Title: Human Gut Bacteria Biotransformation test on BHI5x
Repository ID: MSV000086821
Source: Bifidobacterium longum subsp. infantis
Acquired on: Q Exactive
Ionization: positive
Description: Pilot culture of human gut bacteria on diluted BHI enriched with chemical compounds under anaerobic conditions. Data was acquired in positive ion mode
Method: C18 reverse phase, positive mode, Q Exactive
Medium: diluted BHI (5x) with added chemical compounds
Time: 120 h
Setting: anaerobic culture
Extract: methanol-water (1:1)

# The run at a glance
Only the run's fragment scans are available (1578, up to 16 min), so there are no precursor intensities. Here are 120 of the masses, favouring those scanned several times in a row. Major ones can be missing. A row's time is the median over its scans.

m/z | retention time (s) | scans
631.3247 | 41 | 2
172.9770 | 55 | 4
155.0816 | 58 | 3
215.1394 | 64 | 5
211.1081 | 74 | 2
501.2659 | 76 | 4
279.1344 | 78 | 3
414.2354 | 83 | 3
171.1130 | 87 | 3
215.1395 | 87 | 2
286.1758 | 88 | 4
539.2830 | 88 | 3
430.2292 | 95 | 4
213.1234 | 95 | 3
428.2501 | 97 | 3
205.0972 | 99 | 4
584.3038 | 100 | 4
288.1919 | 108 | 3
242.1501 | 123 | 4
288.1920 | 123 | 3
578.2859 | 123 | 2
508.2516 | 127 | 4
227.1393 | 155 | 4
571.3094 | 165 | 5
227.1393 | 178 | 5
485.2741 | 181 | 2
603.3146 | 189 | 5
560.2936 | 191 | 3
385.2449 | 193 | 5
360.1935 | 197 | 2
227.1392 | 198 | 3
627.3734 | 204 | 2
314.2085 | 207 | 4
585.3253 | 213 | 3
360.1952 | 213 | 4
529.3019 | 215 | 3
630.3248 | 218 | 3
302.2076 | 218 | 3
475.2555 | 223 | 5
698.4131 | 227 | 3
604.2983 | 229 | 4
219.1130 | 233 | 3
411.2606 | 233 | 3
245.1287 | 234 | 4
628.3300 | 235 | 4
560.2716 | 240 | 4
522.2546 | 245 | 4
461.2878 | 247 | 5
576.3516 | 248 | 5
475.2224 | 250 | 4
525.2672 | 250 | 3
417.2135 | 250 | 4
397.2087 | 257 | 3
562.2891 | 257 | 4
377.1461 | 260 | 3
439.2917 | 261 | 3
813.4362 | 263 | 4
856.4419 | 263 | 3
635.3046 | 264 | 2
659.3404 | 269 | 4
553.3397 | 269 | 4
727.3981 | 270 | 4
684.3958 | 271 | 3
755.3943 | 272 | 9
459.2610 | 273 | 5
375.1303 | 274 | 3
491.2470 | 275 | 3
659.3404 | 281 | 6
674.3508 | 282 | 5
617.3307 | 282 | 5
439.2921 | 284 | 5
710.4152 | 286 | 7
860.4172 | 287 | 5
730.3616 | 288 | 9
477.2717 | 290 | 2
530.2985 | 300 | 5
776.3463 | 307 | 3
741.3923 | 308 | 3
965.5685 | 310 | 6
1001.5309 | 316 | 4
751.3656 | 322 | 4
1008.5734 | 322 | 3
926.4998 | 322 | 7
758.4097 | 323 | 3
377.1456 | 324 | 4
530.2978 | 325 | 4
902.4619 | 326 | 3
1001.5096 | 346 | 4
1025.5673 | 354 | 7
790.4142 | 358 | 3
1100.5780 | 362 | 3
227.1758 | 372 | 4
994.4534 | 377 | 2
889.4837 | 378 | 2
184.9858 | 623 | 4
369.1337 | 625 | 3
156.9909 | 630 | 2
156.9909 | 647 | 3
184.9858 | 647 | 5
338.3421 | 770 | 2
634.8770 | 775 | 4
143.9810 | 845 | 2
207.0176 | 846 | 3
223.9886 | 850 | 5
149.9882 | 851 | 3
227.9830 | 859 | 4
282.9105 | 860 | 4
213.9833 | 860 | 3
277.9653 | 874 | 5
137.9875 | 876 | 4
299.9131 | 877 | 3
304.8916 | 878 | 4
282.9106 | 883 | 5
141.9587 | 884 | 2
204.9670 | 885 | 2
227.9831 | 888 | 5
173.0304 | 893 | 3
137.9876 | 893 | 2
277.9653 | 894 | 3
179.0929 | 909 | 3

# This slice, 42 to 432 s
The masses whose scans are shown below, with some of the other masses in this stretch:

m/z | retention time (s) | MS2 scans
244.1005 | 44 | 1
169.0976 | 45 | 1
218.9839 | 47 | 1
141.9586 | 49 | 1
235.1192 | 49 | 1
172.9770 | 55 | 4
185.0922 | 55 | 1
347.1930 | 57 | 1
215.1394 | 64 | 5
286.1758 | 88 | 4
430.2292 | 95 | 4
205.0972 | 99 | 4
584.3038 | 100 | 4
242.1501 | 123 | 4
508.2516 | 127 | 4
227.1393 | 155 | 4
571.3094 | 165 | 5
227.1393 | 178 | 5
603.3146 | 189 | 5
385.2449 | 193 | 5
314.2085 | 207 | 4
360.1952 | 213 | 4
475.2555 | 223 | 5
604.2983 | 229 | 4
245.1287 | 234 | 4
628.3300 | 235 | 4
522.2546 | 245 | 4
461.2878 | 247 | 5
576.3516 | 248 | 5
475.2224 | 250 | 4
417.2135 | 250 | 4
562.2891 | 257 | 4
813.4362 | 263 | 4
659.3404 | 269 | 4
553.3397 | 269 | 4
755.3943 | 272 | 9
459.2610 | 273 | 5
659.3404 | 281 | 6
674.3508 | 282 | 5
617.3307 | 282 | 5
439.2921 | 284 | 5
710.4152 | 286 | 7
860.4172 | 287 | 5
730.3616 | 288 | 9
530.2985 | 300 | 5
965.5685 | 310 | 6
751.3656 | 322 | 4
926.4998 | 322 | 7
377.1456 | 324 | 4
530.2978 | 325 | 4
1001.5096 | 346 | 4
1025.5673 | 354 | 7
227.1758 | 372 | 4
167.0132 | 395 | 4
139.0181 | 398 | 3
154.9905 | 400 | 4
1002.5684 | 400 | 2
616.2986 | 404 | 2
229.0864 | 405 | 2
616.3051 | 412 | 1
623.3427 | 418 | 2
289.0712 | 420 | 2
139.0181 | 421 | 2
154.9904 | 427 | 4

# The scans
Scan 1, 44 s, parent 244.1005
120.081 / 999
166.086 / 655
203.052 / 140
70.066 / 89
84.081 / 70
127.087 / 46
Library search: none. Ranked ion formulas (unconfirmed): C11H18NO3S+ 0.71. Top candidate: [M+H]+ of C11H17NO3S. Under C11H18NO3S+: fragments: 166.086 C9H12NO2+, 120.081 C8H10N+, 84.081 C5H10N+, 70.066 C4H8N+.

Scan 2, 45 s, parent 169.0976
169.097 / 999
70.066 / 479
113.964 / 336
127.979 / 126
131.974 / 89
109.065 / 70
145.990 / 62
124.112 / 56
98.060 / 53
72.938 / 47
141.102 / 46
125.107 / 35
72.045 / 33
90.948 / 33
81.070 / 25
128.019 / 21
[M+H]+ of C8H12N2O2; best candidate, uncertain: Cyclo(-Ala-Pro), CC1N=C(O)C2CCCN2C1=O.

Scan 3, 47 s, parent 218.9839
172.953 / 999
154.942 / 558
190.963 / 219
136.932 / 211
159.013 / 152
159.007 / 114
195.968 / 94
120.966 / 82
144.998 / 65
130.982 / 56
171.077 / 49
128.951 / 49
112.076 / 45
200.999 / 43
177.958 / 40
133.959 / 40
Likely inorganic or metal-containing ion. This scan alone may not settle the call. (p = 0.77)

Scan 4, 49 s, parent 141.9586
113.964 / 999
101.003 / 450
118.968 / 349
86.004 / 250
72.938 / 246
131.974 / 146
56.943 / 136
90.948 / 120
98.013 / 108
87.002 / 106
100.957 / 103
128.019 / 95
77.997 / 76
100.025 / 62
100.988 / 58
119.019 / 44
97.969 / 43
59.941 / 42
Probably not a sample metabolite as such: iron adduct ion, FeC3H4NO2+. (p = 0.97)

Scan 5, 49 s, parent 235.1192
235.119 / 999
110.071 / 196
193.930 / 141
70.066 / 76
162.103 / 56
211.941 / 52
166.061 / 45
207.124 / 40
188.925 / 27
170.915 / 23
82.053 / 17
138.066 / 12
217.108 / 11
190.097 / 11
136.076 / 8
Likely Cyclo(his-pro), O=C1C(Cc2cnc[nH]2)N=C(O)C2CCCN12 (C11H14N4O2, [M+H]+). (p = 0.76).
Ranked candidates for C11H14N4O2 [M+H]+: Cyclo(his-pro), O=C1C(Cc2cnc[nH]2)N=C(O)C2CCCN12: 76%; other: 24%
Peak formulas, by exact mass: 70.066 C4H8N+ pyrrolinium (proline/pyrrolidine immonium); 110.071 C5H8N3+ histidine immonium; 136.076 C8H10NO+ (C3H5N3O lost); 138.066 C6H8N3O+ (C5H7NO lost); 162.103 C9H12N3+ (C2H3NO2 lost); 166.061 C7H8N3O2+ (C4H7N lost); 190.097 C10H12N3O+ (CH3NO lost); 207.124 C10H15N4O+ (CO lost); 217.108 C11H13N4O+ (H2O lost); 235.119 precursor

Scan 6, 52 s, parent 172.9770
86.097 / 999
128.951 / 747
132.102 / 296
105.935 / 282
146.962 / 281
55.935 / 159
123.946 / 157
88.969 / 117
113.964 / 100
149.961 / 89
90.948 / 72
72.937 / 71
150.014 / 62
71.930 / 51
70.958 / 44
Likely inorganic or metal-containing ion. (p = 0.80)

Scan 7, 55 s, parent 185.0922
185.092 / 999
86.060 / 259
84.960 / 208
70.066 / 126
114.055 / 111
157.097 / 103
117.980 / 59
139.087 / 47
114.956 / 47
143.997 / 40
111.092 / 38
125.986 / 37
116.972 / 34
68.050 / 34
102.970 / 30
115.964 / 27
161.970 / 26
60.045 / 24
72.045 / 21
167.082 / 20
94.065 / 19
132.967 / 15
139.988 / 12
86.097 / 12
The ion is C8H13N2O3+. This scan alone may not settle the call. (p = 0.96).
Peak formulas, by exact mass: 60.045 C2H6NO+; 68.050 C4H6N+; 70.066 C4H8N+; 72.045 C3H6NO+; 86.060 C4H8NO+ (C4H5NO2 lost); 86.097 C5H12N+ (C3HNO3 lost); 94.065 C6H8N+ (C2H5NO3 lost); 111.092 C6H11N2+ (C2H2O3 lost); 114.055 C5H8NO2+ (C3H5NO lost); 139.087 C7H11N2O+ (CH2O2 lost); 157.097 C7H13N2O2+ (CO lost); 167.082 C8H11N2O2+ (H2O lost); 185.092 precursor

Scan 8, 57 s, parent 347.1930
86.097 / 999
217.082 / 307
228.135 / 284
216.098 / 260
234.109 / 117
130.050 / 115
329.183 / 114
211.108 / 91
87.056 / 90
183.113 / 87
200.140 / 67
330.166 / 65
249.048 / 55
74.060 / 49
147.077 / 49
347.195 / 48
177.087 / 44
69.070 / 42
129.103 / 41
[M+H]+ of C14H26N4O6; a weak lead is Ile-Asn-Thr, CCC(C)C(N)C(=O)NC(CC(N)=O)C(=O)NC(C(=O)O)C(C)O or something close to it. (p = 0.52).
Ranked candidates for C14H26N4O6 [M+H]+: Ile-Asn-Thr, CCC(C)C(N)C(=O)NC(CC(N)=O)C(=O)NC(C(=O)O)C(C)O: 42%; Leu-Asn-Thr, CC(C)CC(N)C(=O)NC(CC(N)=O)C(=O)NC(C(=O)O)C(C)O: 7%; other: 51%
Peak formulas, by exact mass: 69.070 C5H9+; 74.060 C3H8NO+; 86.097 C5H12N+; 87.056 C3H7N2O+; 129.103 C6H13N2O+; 130.050 C5H8NO3+; 147.077 C5H11N2O3+; 177.087 C6H13N2O4+; 183.113 C9H15N2O2+; 200.140 C9H18N3O2+; 211.108 C10H15N2O3+; 216.098 C8H14N3O4+; 217.082 C8H13N2O5+; 228.135 C10H18N3O3+; 234.109 C8H16N3O5+; 329.183 C14H25N4O5+ (H2O lost); 330.166 C14H24N3O6+ (NH3 lost); 347.195 precursor

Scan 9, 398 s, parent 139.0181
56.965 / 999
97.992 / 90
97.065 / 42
Probably not a sample metabolite as such: calcium adduct ion, CaC4H7N2O+. This scan alone may not settle the call. (p = 0.90)

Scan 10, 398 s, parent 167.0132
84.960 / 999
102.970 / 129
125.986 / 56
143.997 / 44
Likely inorganic or metal-containing ion. (p = 0.80)

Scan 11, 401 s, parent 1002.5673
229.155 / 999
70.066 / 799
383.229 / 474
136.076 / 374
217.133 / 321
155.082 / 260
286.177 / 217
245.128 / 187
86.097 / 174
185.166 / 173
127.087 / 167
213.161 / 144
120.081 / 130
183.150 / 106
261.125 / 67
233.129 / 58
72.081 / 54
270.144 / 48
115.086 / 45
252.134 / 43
C52H76N9O11+; most likely C52H75N9O11 as [M+H]+. No structure assigned. (p = 0.78).
Peak formulas, by exact mass: 70.066 C4H8N+; 72.081 C4H10N+; 86.097 C5H12N+; 115.086 C5H11N2O+; 120.081 C8H10N+; 127.087 C6H11N2O+; 136.076 C8H10NO+; 155.082 C7H11N2O2+; 183.150 C10H19N2O+; 185.166 C10H21N2O+; 213.161 C11H21N2O2+; 217.133 C13H17N2O+; 229.155 C11H21N2O3+; 233.129 C13H17N2O2+; 245.128 C14H17N2O2+; 252.134 C12H18N3O3+; 261.125 C14H17N2O3+; 270.144 C12H20N3O4+; 286.177 C13H24N3O4+

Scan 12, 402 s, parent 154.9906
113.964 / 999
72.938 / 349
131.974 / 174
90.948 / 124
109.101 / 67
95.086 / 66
Likely inorganic or metal-containing ion. (p = 0.80)

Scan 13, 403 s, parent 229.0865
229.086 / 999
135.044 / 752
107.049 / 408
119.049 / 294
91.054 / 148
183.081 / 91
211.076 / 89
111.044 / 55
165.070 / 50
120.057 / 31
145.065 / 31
Likely O=C1C=C(C=Cc2ccc(O)cc2)C=C(O)C1 (C14H12O3, [M+H]+). (p = 0.75). Likely class: Stilbenes.
Ranked candidates for C14H12O3 [M+H]+: O=C1C=C(C=Cc2ccc(O)cc2)C=C(O)C1: 75%; other: 25%
Peak formulas, by exact mass: 91.054 C7H7+ benzyl/tropylium; 107.049 C7H7O+; 111.044 C6H7O2+ from *C1=CC(=O)CC(O)=C1; 119.049 C8H7O+ from *C=Cc1ccc(O)cc1; 135.044 C8H7O2+ from *C=CC1=CC(=O)CC(O)=C1; 145.065 C10H9O+ (C4H4O2 lost); 165.070 C13H9+ (CH2O2 + H2O lost); 183.081 C13H11O+ (CH2O2 lost); 211.076 C14H11O2+ (H2O lost); 229.086 precursor

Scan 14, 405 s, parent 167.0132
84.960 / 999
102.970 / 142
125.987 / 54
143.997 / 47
Likely inorganic or metal-containing ion. (p = 0.80)

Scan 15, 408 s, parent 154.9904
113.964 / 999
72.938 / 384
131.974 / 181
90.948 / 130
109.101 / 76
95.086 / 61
Likely inorganic or metal-containing ion. (p = 0.80)

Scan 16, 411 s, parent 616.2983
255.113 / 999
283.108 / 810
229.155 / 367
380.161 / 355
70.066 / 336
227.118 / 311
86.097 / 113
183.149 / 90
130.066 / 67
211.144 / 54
C30H42N5O9+; most likely C30H41N5O9 as [M+H]+. No structure assigned. This scan alone may not settle the call. (p = 0.85).
Ranked candidates for C30H41N5O9 [M+H]+: CCC(C)C(NC(=O)C1CCCN1C(=O)C(Cc1ccccc1)NC(=O)C(CCC(=O)O)NC(=O)C1CCC(=O)N1)C(=O)O (in silico): 10%; CC(C)CC(NC(=O)C1CCCN1C(=O)C(Cc1ccccc1)NC(=O)C(CCC(=O)O)NC(=O)C1CCC(=O)N1)C(=O)O (in silico): 7%; other: 83%
Peak formulas, by exact mass: 70.066 C4H8N+; 86.097 C5H12N+; 130.066 C9H8N+; 183.149 C10H19N2O+; 211.144 C11H19N2O2+; 227.118 C14H15N2O+; 229.155 C11H21N2O3+; 255.113 C15H15N2O2+; 283.108 C16H15N2O3+; 380.161 C21H22N3O4+

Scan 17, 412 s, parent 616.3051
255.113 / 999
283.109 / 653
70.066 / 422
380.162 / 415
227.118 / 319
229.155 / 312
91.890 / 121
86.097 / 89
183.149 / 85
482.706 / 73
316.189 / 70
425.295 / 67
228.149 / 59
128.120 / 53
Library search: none. No confident formula. By mass alone: 86.097 C5H12N+, 70.066 C4H8N+.

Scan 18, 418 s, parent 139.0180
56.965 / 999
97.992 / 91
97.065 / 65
Probably not a sample metabolite as such: calcium adduct ion, CaC4H7N2O+. This scan alone may not settle the call. (p = 0.90)

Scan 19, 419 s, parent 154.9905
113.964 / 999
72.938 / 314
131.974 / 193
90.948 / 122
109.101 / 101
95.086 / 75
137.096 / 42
Likely inorganic or metal-containing ion. (p = 0.80)

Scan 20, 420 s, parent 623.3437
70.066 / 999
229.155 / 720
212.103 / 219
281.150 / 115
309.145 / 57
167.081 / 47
C29H47N6O9+; most likely C29H46N6O9 as [M+H]+. No structure assigned. (p = 0.74).
Peak formulas, by exact mass: 70.066 C4H8N+; 212.103 C9H14N3O3+; 229.155 C11H21N2O3+; 309.145 C15H21N2O5+

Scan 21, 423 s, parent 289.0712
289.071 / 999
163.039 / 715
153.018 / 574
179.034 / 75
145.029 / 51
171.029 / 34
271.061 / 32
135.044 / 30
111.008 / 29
Likely Eriodictyol, O=C1CC(c2ccc(O)c(O)c2)Oc2cc(O)cc(O)c21 or a close isomer (C15H12O6, [M+H]+). (p = 0.89). Likely class: Linear 1,3-diarylpropanoids.
Ranked candidates for C15H12O6 [M+H]+: Eriodictyol, O=C1CC(c2ccc(O)c(O)c2)Oc2cc(O)cc(O)c21: 47%; 2',3,4,4',6'-pentahydroxychalcone, O=C(C=Cc1ccc(O)c(O)c1)c1c(O)cc(O)cc1O: 22%; other: 31%
Peak formulas, by exact mass: 111.008 C5H3O3+; 135.044 C8H7O2+; 145.029 C9H5O2+; 153.018 C7H5O4+; 163.039 C9H7O3+; 171.029 C7H7O5+; 179.034 C9H7O4+; 271.061 C15H11O5+ (H2O lost); 289.071 precursor

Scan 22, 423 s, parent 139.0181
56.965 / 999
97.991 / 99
Probably not a sample metabolite as such: calcium adduct ion, CaC4H7N2O+. This scan alone may not settle the call. (p = 0.90)

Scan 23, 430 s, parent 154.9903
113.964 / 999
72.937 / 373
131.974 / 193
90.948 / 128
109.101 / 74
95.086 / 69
Likely inorganic or metal-containing ion. (p = 0.80)

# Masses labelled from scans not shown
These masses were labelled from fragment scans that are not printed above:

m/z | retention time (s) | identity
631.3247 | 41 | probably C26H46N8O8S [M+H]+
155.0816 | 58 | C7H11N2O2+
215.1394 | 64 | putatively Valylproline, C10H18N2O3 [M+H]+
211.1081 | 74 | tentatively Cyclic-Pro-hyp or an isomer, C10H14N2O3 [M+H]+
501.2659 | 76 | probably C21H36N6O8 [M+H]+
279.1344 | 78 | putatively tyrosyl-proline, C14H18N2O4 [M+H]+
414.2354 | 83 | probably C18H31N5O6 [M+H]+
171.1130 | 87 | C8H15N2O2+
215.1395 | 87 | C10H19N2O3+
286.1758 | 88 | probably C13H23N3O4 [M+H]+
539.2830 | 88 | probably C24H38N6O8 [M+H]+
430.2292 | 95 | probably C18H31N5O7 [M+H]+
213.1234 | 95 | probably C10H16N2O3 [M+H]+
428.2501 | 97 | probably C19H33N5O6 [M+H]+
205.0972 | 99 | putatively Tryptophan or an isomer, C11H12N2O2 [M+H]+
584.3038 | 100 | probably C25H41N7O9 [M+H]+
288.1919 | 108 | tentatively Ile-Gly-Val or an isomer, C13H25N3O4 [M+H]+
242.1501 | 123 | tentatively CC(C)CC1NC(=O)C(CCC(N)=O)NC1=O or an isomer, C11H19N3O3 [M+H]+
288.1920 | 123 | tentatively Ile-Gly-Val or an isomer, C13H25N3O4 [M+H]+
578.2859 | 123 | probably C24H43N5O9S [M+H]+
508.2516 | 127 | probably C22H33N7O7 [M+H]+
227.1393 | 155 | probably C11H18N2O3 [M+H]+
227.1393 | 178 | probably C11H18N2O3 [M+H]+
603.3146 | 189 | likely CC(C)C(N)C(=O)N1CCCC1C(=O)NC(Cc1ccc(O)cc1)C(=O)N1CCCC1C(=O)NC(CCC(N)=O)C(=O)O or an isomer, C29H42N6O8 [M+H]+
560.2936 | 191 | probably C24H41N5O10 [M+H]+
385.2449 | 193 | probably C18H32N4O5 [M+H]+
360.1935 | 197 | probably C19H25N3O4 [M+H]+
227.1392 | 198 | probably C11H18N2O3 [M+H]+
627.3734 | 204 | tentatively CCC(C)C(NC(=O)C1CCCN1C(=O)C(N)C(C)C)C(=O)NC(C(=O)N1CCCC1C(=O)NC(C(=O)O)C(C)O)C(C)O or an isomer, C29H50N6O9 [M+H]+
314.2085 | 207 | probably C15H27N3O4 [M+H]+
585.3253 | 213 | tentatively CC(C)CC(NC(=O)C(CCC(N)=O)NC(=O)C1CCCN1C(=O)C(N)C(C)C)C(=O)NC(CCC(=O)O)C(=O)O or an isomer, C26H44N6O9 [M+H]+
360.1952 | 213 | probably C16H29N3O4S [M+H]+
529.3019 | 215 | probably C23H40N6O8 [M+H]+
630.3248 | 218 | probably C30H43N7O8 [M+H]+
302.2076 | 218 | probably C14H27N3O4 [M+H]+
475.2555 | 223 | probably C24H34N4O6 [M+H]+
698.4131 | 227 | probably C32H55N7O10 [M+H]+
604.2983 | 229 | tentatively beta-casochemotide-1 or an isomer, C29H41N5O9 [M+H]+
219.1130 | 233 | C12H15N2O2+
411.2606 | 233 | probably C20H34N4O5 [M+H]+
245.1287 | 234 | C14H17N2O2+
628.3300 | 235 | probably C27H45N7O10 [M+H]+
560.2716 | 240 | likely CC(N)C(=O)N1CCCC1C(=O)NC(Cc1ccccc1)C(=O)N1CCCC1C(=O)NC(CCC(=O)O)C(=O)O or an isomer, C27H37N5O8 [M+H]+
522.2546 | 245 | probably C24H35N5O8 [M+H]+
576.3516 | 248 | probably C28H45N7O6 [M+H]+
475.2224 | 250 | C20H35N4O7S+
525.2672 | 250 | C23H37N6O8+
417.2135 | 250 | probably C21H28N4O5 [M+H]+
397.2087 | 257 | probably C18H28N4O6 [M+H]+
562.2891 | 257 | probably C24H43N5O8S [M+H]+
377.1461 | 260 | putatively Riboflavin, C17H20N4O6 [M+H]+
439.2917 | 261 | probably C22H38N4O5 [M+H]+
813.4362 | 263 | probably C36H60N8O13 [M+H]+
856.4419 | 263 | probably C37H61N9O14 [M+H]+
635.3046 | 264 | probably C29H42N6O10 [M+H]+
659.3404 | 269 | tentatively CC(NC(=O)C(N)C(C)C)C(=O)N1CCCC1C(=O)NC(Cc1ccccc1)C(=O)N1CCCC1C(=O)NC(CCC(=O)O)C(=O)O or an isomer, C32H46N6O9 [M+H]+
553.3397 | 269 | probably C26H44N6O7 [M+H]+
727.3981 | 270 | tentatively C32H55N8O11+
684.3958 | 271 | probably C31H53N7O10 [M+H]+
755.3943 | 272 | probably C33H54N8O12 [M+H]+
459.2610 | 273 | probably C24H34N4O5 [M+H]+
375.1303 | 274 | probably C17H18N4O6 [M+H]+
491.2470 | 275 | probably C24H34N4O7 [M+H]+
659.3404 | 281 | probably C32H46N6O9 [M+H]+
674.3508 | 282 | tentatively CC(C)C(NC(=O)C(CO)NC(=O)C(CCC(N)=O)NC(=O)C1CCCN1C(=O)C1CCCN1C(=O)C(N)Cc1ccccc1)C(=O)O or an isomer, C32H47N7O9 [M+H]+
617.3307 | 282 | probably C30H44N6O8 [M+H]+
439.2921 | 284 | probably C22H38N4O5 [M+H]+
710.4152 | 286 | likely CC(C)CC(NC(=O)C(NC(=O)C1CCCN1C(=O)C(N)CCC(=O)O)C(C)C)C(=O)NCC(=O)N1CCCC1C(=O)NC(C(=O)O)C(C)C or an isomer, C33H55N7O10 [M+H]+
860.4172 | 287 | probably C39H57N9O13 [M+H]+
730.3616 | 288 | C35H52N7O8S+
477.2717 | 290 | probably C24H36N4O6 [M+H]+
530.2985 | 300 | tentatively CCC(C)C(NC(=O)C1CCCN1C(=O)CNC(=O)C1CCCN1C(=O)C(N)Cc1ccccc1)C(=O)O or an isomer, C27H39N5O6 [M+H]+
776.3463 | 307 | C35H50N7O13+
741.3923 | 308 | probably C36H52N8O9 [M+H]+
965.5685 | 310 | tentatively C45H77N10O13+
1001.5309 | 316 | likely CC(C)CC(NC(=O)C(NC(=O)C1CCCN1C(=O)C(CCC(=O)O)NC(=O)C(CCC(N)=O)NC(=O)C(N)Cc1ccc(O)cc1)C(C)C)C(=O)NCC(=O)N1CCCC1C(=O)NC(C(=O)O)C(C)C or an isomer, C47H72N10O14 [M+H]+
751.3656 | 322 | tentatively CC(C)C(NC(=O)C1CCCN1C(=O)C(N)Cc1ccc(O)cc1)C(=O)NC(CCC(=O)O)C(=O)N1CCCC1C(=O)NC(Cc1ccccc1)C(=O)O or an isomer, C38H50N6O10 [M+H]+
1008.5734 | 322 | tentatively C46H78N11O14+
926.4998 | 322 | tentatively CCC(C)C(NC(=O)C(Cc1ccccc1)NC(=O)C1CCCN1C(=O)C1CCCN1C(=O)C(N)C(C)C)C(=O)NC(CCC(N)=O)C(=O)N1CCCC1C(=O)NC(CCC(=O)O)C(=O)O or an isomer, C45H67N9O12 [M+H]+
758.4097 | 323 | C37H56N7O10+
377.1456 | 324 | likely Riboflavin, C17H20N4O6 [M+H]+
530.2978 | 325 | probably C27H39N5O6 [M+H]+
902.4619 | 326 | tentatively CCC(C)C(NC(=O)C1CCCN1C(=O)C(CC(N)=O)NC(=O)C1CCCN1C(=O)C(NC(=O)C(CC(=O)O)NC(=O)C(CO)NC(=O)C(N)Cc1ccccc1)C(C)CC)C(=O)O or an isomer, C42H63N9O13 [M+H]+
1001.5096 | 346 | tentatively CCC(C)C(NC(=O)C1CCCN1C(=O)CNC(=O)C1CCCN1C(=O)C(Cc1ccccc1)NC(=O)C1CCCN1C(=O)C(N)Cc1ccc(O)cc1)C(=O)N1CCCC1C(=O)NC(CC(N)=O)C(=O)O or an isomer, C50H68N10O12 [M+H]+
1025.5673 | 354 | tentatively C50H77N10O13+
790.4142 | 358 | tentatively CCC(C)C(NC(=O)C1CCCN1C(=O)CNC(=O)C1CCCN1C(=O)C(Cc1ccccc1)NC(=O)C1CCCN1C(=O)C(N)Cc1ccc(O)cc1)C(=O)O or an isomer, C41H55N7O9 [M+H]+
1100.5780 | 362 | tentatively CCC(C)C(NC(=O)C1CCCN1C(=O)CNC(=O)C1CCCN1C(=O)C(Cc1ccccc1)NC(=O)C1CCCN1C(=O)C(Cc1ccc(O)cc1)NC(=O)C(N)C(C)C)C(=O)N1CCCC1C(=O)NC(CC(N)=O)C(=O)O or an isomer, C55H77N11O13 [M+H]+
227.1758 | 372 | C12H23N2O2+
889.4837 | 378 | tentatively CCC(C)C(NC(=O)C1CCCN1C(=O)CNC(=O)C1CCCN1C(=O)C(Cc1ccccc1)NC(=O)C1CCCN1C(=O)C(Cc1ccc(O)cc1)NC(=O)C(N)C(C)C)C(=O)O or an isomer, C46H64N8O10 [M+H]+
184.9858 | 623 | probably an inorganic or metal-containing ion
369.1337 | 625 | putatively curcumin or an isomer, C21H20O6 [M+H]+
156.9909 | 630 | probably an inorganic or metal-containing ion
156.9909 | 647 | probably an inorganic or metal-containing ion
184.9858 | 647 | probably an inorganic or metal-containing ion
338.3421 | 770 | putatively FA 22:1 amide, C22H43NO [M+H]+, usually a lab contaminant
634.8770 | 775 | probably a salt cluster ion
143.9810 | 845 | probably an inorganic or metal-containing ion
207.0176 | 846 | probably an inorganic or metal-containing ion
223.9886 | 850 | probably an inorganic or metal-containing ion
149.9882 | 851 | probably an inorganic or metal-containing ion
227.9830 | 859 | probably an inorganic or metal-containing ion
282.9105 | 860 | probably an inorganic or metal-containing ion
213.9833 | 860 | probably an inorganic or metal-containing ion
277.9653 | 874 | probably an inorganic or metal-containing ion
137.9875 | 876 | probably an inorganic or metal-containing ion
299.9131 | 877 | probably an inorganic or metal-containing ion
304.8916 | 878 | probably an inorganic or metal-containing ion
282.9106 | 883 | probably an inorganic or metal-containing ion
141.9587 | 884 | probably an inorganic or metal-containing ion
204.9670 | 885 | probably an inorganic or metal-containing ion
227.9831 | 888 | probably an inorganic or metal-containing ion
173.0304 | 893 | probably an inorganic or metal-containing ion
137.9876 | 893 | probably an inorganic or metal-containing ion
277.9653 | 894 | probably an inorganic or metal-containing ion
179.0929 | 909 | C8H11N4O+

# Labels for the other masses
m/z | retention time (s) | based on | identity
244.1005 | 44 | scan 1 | no label
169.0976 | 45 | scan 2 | tentatively Cyclo(-Ala-Pro), C8H12N2O2 [M+H]+
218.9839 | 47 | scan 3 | probably an inorganic or metal-containing ion
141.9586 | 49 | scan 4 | probably an iron adduct ion
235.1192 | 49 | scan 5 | likely Cyclo(his-pro), C11H14N4O2 [M+H]+
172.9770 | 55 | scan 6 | probably an inorganic or metal-containing ion
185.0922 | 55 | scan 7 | probably C8H13N2O3+
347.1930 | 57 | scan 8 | tentatively Ile-Asn-Thr or an isomer, C14H26N4O6 [M+H]+
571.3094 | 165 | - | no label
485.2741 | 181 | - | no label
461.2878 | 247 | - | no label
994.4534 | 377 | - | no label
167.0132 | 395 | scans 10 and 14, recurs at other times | probably an inorganic or metal-containing ion (perhaps background, or a peak's tail)
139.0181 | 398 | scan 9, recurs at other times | probably a calcium adduct ion (perhaps background, or a peak's tail)
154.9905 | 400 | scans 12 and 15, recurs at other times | probably an inorganic or metal-containing ion (perhaps background, or a peak's tail)
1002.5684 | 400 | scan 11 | probably C52H75N9O11 [M+H]+
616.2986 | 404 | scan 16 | probably C30H41N5O9 [M+H]+
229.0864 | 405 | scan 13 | likely O=C1C=C(C=Cc2ccc(O)cc2)C=C(O)C1, C14H12O3 [M+H]+
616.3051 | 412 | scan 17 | no label
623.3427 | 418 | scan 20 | probably C29H46N6O9 [M+H]+
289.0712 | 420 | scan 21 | likely Eriodictyol or an isomer, C15H12O6 [M+H]+
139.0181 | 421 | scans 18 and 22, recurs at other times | probably a calcium adduct ion (perhaps background, or a peak's tail)
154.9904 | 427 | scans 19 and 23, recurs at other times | probably an inorganic or metal-containing ion (perhaps background, or a peak's tail)